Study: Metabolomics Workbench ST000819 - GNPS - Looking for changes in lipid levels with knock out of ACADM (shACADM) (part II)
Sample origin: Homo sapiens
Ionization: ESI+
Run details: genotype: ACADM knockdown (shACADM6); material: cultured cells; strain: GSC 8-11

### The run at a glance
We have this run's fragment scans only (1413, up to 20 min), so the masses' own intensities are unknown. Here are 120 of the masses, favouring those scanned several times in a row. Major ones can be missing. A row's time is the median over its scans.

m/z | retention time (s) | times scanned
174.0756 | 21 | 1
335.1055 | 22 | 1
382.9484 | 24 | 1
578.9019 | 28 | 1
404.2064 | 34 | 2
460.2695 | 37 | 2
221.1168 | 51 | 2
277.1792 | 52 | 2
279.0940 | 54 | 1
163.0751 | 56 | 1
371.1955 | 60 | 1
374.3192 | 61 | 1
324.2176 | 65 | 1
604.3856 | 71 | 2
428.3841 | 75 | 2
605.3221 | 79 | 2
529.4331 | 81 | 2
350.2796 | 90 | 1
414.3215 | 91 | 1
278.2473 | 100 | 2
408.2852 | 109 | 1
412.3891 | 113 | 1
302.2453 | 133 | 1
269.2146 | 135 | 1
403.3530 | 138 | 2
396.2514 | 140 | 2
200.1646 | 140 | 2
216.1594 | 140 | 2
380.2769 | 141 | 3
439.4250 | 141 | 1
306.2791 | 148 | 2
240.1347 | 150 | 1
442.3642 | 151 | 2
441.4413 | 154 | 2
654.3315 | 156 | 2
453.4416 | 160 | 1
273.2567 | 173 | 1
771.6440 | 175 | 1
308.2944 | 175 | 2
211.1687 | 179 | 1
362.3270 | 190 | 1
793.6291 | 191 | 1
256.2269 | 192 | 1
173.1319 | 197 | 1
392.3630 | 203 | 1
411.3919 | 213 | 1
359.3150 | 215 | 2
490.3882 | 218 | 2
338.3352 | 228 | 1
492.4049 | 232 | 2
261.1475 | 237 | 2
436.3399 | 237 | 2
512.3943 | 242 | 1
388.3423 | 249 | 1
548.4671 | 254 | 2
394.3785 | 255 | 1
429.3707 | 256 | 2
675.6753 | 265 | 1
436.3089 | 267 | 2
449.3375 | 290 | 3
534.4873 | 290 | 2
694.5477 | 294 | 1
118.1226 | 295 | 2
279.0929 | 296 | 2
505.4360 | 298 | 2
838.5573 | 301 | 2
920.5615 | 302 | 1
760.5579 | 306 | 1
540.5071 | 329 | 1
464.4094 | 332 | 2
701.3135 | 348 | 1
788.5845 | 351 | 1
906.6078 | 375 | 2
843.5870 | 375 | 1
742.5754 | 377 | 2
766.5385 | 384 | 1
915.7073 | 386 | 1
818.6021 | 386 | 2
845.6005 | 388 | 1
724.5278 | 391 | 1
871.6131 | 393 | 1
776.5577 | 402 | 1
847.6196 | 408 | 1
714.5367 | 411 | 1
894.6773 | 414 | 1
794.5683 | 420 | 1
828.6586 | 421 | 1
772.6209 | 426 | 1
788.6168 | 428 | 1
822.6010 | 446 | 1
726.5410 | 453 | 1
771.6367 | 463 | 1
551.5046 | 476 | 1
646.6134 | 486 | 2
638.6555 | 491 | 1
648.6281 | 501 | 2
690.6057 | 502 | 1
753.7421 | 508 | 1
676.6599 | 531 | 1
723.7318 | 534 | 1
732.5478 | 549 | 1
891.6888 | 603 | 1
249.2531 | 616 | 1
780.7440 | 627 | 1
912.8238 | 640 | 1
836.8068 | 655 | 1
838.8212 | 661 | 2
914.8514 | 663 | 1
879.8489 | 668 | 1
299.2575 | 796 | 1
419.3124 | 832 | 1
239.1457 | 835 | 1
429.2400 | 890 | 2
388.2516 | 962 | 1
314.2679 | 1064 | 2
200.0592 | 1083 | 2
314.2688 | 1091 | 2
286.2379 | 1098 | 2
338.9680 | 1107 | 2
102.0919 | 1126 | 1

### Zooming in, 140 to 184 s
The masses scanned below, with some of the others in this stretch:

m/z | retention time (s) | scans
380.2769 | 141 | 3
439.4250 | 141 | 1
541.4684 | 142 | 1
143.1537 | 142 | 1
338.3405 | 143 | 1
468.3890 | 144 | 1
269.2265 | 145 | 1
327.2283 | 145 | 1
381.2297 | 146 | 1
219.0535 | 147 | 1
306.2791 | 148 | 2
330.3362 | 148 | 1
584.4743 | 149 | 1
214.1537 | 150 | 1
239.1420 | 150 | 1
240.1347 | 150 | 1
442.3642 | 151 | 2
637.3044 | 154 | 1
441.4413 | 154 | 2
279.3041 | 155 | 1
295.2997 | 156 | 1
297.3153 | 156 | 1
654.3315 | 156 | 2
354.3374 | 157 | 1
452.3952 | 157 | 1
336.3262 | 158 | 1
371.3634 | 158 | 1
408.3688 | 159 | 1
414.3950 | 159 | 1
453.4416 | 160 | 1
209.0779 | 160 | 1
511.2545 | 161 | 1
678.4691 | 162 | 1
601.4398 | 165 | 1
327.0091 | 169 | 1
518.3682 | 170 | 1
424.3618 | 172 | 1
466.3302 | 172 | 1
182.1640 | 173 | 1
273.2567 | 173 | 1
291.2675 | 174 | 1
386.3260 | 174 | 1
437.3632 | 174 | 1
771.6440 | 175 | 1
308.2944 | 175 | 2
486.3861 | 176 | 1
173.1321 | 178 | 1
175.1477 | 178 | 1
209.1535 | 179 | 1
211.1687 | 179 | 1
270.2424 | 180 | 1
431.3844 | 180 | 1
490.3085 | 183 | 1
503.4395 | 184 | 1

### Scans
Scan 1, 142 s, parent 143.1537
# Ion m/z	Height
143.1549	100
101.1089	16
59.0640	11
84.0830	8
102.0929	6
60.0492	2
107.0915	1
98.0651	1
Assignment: Ion formula probably C8H19N2+. The call may need more than this one scan.

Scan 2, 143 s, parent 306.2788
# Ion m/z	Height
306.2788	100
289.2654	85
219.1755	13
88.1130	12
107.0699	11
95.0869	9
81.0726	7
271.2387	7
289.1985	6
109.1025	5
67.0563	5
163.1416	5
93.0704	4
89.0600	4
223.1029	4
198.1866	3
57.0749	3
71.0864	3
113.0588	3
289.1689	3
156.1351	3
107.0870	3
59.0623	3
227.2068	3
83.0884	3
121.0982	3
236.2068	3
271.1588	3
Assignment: Small ions: 93.0704 C7H9+, 88.1130 C5H14N+. Formula: undetermined. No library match.

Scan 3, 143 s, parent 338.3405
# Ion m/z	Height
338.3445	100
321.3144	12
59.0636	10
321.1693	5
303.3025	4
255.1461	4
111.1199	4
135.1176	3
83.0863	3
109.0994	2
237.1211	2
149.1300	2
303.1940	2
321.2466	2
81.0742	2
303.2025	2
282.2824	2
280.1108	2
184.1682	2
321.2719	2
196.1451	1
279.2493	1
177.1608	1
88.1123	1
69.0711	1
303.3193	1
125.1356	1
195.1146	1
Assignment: Precursor loses NH3 to 321.3144, H2O + NH3 to 303.3025. Small ions: 135.1176 C10H15+, 88.1123 C5H14N+, 83.0863 C6H11+. Formula: undetermined. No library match.

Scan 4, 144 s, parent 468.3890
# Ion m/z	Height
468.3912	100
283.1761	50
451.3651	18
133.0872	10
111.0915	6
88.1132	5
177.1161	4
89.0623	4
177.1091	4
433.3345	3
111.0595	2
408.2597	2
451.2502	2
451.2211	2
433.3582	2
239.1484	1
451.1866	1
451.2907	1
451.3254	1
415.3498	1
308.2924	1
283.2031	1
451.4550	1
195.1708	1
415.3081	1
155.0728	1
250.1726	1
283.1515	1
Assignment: Ion formula probably C24H54NO7+. The call may need more than this one scan. (p = 0.72).
Peak formulas, by exact mass: 468.3912 C24H54NO7+ precursor; 451.3651 C24H51O7+ loss of NH3; 283.1761 C12H27O7+

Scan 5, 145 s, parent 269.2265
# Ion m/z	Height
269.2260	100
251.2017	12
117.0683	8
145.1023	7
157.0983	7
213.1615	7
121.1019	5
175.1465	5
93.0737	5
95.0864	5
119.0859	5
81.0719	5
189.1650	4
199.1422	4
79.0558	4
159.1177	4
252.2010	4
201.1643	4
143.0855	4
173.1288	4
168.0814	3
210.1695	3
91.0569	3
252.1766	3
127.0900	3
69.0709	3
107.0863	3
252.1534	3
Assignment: Ion formula probably C20H29+.

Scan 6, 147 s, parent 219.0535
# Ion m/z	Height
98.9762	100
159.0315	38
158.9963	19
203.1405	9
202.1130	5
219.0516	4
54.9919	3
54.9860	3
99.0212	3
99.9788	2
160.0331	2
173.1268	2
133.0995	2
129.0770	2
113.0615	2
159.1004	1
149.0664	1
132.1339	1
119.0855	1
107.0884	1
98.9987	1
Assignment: Likely metal adduct ion. (p = 0.60)

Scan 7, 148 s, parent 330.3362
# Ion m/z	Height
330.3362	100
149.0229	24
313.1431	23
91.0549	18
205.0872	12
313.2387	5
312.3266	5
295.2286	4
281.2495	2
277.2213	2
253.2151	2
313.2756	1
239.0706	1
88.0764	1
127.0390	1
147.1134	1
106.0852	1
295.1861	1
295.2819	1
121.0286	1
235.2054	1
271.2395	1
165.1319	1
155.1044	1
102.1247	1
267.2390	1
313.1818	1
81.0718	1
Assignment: Ion formula probably C20H44NO2+.

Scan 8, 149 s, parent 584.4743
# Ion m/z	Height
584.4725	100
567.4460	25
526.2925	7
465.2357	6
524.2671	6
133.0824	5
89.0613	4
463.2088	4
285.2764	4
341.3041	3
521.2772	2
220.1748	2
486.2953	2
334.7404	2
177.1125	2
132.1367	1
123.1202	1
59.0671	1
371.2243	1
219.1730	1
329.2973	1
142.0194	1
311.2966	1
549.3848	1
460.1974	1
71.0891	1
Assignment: Ion formula probably C30H66NO9+. This scan alone may not settle the call.

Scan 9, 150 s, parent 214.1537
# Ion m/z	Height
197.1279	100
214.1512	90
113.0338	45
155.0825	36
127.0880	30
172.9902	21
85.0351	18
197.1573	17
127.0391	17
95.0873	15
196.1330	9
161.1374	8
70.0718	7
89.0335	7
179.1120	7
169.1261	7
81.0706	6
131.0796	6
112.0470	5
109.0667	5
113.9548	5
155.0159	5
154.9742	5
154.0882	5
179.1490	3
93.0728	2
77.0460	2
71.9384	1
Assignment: Precursor loses NH3 to 197.1279. Candidate ion formulas, none certain: C10H20N3O2+ 0.58. The first would be C10H19N3O2 as [M+H]+. Under C10H20N3O2+: fragment formulas: 197.1279 C10H17N2O2+, 155.0825 C7H11N2O2+, 113.0338 C4H5N2O2+, 81.0706 C6H9+. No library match.

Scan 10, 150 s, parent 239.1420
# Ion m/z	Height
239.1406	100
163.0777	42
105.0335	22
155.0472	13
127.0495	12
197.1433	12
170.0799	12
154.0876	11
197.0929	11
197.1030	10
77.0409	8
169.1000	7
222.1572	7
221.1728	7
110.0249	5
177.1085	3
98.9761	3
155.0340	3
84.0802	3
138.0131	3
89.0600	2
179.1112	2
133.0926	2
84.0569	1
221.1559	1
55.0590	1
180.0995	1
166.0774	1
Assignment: Small ions: 89.0600 C4H9O2+. Formula: undetermined. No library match.

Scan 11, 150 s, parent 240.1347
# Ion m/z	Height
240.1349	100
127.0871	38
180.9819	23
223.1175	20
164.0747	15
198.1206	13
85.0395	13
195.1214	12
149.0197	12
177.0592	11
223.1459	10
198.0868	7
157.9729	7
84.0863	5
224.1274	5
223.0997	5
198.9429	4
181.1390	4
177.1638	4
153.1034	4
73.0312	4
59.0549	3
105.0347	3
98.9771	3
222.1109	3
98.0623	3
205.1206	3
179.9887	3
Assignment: Precursor loses C3H6 to 198.0868. Small ions: 127.0871 C6H11N2O+, 85.0395 C3H5N2O+. Formula: undetermined. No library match.

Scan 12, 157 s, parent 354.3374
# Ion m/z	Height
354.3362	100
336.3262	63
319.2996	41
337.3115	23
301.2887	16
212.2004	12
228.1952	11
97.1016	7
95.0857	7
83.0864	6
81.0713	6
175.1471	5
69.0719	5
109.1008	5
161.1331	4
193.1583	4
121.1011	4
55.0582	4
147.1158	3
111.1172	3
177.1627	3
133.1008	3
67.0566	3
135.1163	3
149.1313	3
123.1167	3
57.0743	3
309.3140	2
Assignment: Ion formula C22H44NO2+; adduct and structure open. (p = 1.00).
Peak formulas, by exact mass: 354.3362 C22H44NO2+ precursor; 337.3115 C22H41O2+ loss of NH3; 336.3262 C22H42NO+ loss of H2O; 319.2996 C22H39O+ loss of H2O + NH3; 301.2887 C22H37+ loss of 2 H2O + NH3; 228.1952 C13H26NO2+; 212.2004 C13H26NO+; 193.1583 C13H21O+; 175.1471 C13H19+; 161.1331 C12H17+; 135.1163 C10H15+; 133.1008 C10H13+; 123.1167 C9H15+; 121.1011 C9H13+; 111.1172 C8H15+; 109.1008 C8H13+; 97.1016 C7H13+; 95.0857 C7H11+; 83.0864 C6H11+

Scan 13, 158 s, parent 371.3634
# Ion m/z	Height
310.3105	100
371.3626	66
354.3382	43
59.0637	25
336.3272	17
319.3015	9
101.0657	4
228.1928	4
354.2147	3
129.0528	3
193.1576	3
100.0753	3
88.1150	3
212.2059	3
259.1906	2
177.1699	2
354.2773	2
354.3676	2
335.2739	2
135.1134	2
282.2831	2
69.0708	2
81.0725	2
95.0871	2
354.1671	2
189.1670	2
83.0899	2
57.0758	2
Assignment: Ion formula C22H47N2O2+; adduct and structure open. Another ion of the same compound would help confirm this. (p = 0.91).
Peak formulas, by exact mass: 371.3626 C22H47N2O2+ precursor; 354.3382 C22H44NO2+ loss of NH3; 336.3272 C22H42NO+ loss of H2O + NH3; 310.3105 C20H40NO+ loss of C2H7NO

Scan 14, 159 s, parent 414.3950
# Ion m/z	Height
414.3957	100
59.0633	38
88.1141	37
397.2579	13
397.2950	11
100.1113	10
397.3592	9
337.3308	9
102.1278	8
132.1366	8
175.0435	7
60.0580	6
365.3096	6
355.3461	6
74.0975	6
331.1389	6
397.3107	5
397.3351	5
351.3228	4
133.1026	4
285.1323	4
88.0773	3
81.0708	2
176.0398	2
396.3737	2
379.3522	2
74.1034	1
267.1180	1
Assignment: Small ions: 102.1278 C6H16N+, 100.1113 C6H14N+, 81.0708 C6H9+. Formula: undetermined. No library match.

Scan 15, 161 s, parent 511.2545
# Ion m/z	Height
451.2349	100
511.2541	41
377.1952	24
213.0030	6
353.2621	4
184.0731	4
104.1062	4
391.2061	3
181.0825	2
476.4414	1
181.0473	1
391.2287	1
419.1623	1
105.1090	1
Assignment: Ion formula probably C26H39O10+. The call may need more than this one scan. (p = 0.57).
Peak formulas, by exact mass: 511.2541 C26H39O10+ precursor; 451.2349 C24H35O8+ loss of C2H4O2; 377.1952 C21H29O6+; 213.0030 C8H5O7+

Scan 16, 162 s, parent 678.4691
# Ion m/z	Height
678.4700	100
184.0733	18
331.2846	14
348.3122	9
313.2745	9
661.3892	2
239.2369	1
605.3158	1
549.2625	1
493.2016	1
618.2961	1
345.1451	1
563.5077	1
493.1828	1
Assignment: Likely the lipid PS O-29:1 (C35H68NO9P, [M+H]+). (p = 0.85).
Peak formulas, by exact mass: 678.4700 C35H69NO9P+ precursor; 348.3122 C19H42NO4+; 331.2846 C19H39O4+; 313.2745 C19H37O3+; 239.2369 C16H31O+; 184.0733 C5H15NO4P+

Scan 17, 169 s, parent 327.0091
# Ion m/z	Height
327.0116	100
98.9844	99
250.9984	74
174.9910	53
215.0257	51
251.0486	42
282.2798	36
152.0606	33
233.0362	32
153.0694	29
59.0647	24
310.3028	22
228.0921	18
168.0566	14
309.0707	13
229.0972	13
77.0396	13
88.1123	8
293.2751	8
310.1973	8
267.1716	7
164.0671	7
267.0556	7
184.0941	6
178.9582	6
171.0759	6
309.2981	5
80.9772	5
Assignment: Ion formula probably C9H19Cl3O4P+. The call may need more than this one scan.

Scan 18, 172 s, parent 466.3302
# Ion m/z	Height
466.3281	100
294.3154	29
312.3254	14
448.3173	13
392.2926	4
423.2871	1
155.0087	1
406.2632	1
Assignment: Ion C23H49NO6P+, likely [M+H]+ of C23H48NO6P; structure open. (p = 0.98). Class: Glycerophospholipids.
Peak formulas, by exact mass: 466.3281 C23H49NO6P+ precursor; 448.3173 C23H47NO5P+ loss of H2O; 423.2871 C21H44O6P+ loss of C2H5N; 392.2926 C20H43NO4P+ loss of C3H6O2; 312.3254 C20H42NO+; 294.3154 C20H40N+

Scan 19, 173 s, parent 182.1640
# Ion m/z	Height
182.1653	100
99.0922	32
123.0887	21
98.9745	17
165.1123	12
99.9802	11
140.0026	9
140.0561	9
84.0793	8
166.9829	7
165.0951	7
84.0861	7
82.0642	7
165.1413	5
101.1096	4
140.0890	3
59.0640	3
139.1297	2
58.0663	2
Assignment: Ion formula probably C10H20N3+. The call may need more than this one scan.

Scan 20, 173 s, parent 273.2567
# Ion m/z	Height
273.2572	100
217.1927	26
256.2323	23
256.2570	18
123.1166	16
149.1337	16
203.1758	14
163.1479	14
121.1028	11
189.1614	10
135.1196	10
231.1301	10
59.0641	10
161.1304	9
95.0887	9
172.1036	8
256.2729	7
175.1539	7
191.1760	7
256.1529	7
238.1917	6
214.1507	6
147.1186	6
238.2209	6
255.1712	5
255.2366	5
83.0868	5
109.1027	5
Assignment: Ion formula probably C20H33+.

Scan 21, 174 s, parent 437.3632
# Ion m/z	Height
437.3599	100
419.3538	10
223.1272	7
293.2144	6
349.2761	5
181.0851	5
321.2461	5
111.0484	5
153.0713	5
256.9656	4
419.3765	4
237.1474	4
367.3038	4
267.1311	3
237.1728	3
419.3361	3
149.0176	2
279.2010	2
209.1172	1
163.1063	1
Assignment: Ion formula probably C27H49O4+.

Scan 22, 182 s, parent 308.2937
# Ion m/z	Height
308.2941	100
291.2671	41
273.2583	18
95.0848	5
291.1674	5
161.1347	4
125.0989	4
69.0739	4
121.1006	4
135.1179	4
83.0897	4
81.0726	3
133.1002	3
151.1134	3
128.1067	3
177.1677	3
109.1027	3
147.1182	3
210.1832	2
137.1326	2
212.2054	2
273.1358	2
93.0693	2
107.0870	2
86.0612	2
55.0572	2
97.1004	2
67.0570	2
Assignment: Precursor loses NH3 to 291.2671. Candidate ion formulas, none certain: C20H38NO+ 0.88. The first would be C20H37NO as [M+H]+. Under C20H38NO+: peaks explained: 291.2671 C20H35O+, 273.2583 C20H33+, 137.1326 C10H17+, 133.1002 C10H13+, 128.1067 C7H14NO+, 121.1006 C9H13+, 97.1004 C7H13+, 95.0848 C7H11+, 93.0693 C7H9+. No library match.

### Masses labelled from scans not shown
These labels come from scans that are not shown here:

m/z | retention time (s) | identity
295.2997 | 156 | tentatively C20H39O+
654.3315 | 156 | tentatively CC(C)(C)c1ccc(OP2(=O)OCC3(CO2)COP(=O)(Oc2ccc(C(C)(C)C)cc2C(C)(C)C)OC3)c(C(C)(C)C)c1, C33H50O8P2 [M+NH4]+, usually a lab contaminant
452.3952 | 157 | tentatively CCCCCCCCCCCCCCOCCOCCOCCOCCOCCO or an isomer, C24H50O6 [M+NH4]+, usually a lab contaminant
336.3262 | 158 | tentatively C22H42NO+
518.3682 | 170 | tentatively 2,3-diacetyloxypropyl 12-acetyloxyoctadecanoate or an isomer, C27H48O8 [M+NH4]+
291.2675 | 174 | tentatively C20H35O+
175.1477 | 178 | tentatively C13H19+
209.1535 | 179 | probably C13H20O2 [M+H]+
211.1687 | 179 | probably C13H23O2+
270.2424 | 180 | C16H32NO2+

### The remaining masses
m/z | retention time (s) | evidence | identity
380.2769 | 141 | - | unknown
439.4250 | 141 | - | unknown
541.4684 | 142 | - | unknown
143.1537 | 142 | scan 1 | tentatively C8H19N2+
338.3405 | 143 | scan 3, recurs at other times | unknown (perhaps background, or a peak's tail)
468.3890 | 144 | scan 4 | tentatively C24H54NO7+
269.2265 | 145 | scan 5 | tentatively C20H29+
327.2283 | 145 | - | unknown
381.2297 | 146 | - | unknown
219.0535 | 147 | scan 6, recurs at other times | probably a metal adduct ion (perhaps background, or a peak's tail)
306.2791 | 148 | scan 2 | unknown
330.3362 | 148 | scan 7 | tentatively C20H44NO2+
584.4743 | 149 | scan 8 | tentatively C30H66NO9+
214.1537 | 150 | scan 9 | unknown
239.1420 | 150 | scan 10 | unknown
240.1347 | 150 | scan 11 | unknown
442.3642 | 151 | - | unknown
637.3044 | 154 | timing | probably [M+H]+ of the molecule that gives 654.3315 (C33H50O8P2), usually a lab contaminant
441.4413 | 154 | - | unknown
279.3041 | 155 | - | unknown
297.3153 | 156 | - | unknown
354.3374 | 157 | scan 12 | C22H44NO2+
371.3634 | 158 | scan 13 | probably C22H47N2O2+
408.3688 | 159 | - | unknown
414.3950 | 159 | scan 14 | unknown
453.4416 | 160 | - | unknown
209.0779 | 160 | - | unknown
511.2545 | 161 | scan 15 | tentatively C26H39O10+
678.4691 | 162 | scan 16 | likely PS O-29:1, C35H68NO9P [M+H]+
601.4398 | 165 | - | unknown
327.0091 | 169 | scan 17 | tentatively C9H19Cl3O4P+
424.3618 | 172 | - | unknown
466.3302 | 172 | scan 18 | probably C23H48NO6P [M+H]+
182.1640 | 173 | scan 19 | tentatively C10H20N3+
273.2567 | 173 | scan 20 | tentatively C20H33+
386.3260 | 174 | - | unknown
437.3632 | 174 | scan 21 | tentatively C27H49O4+
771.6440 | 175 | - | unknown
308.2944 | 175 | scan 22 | unknown
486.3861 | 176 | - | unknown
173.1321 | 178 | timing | probably [M+H-2H2O]+ of the molecule that gives 209.1535 (C13H20O2)
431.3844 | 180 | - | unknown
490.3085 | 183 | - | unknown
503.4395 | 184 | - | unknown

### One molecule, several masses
- At 156 s, 2 masses probably come from one molecule, tentatively CC(C)(C)c1ccc(OP2(=O)OCC3(CO2)COP(=O)(Oc2ccc(C(C)(C)C)cc2C(C)(C)C)OC3)c(C(C)(C)C)c1 (C33H50O8P2), usually a lab contaminant: 654.3315 [M+NH4]+ and 637.3044 [M+H]+.
- At 179 s, 2 masses probably come from one molecule, C13H20O2: 209.1535 [M+H]+ and 173.1321 [M+H-2H2O]+.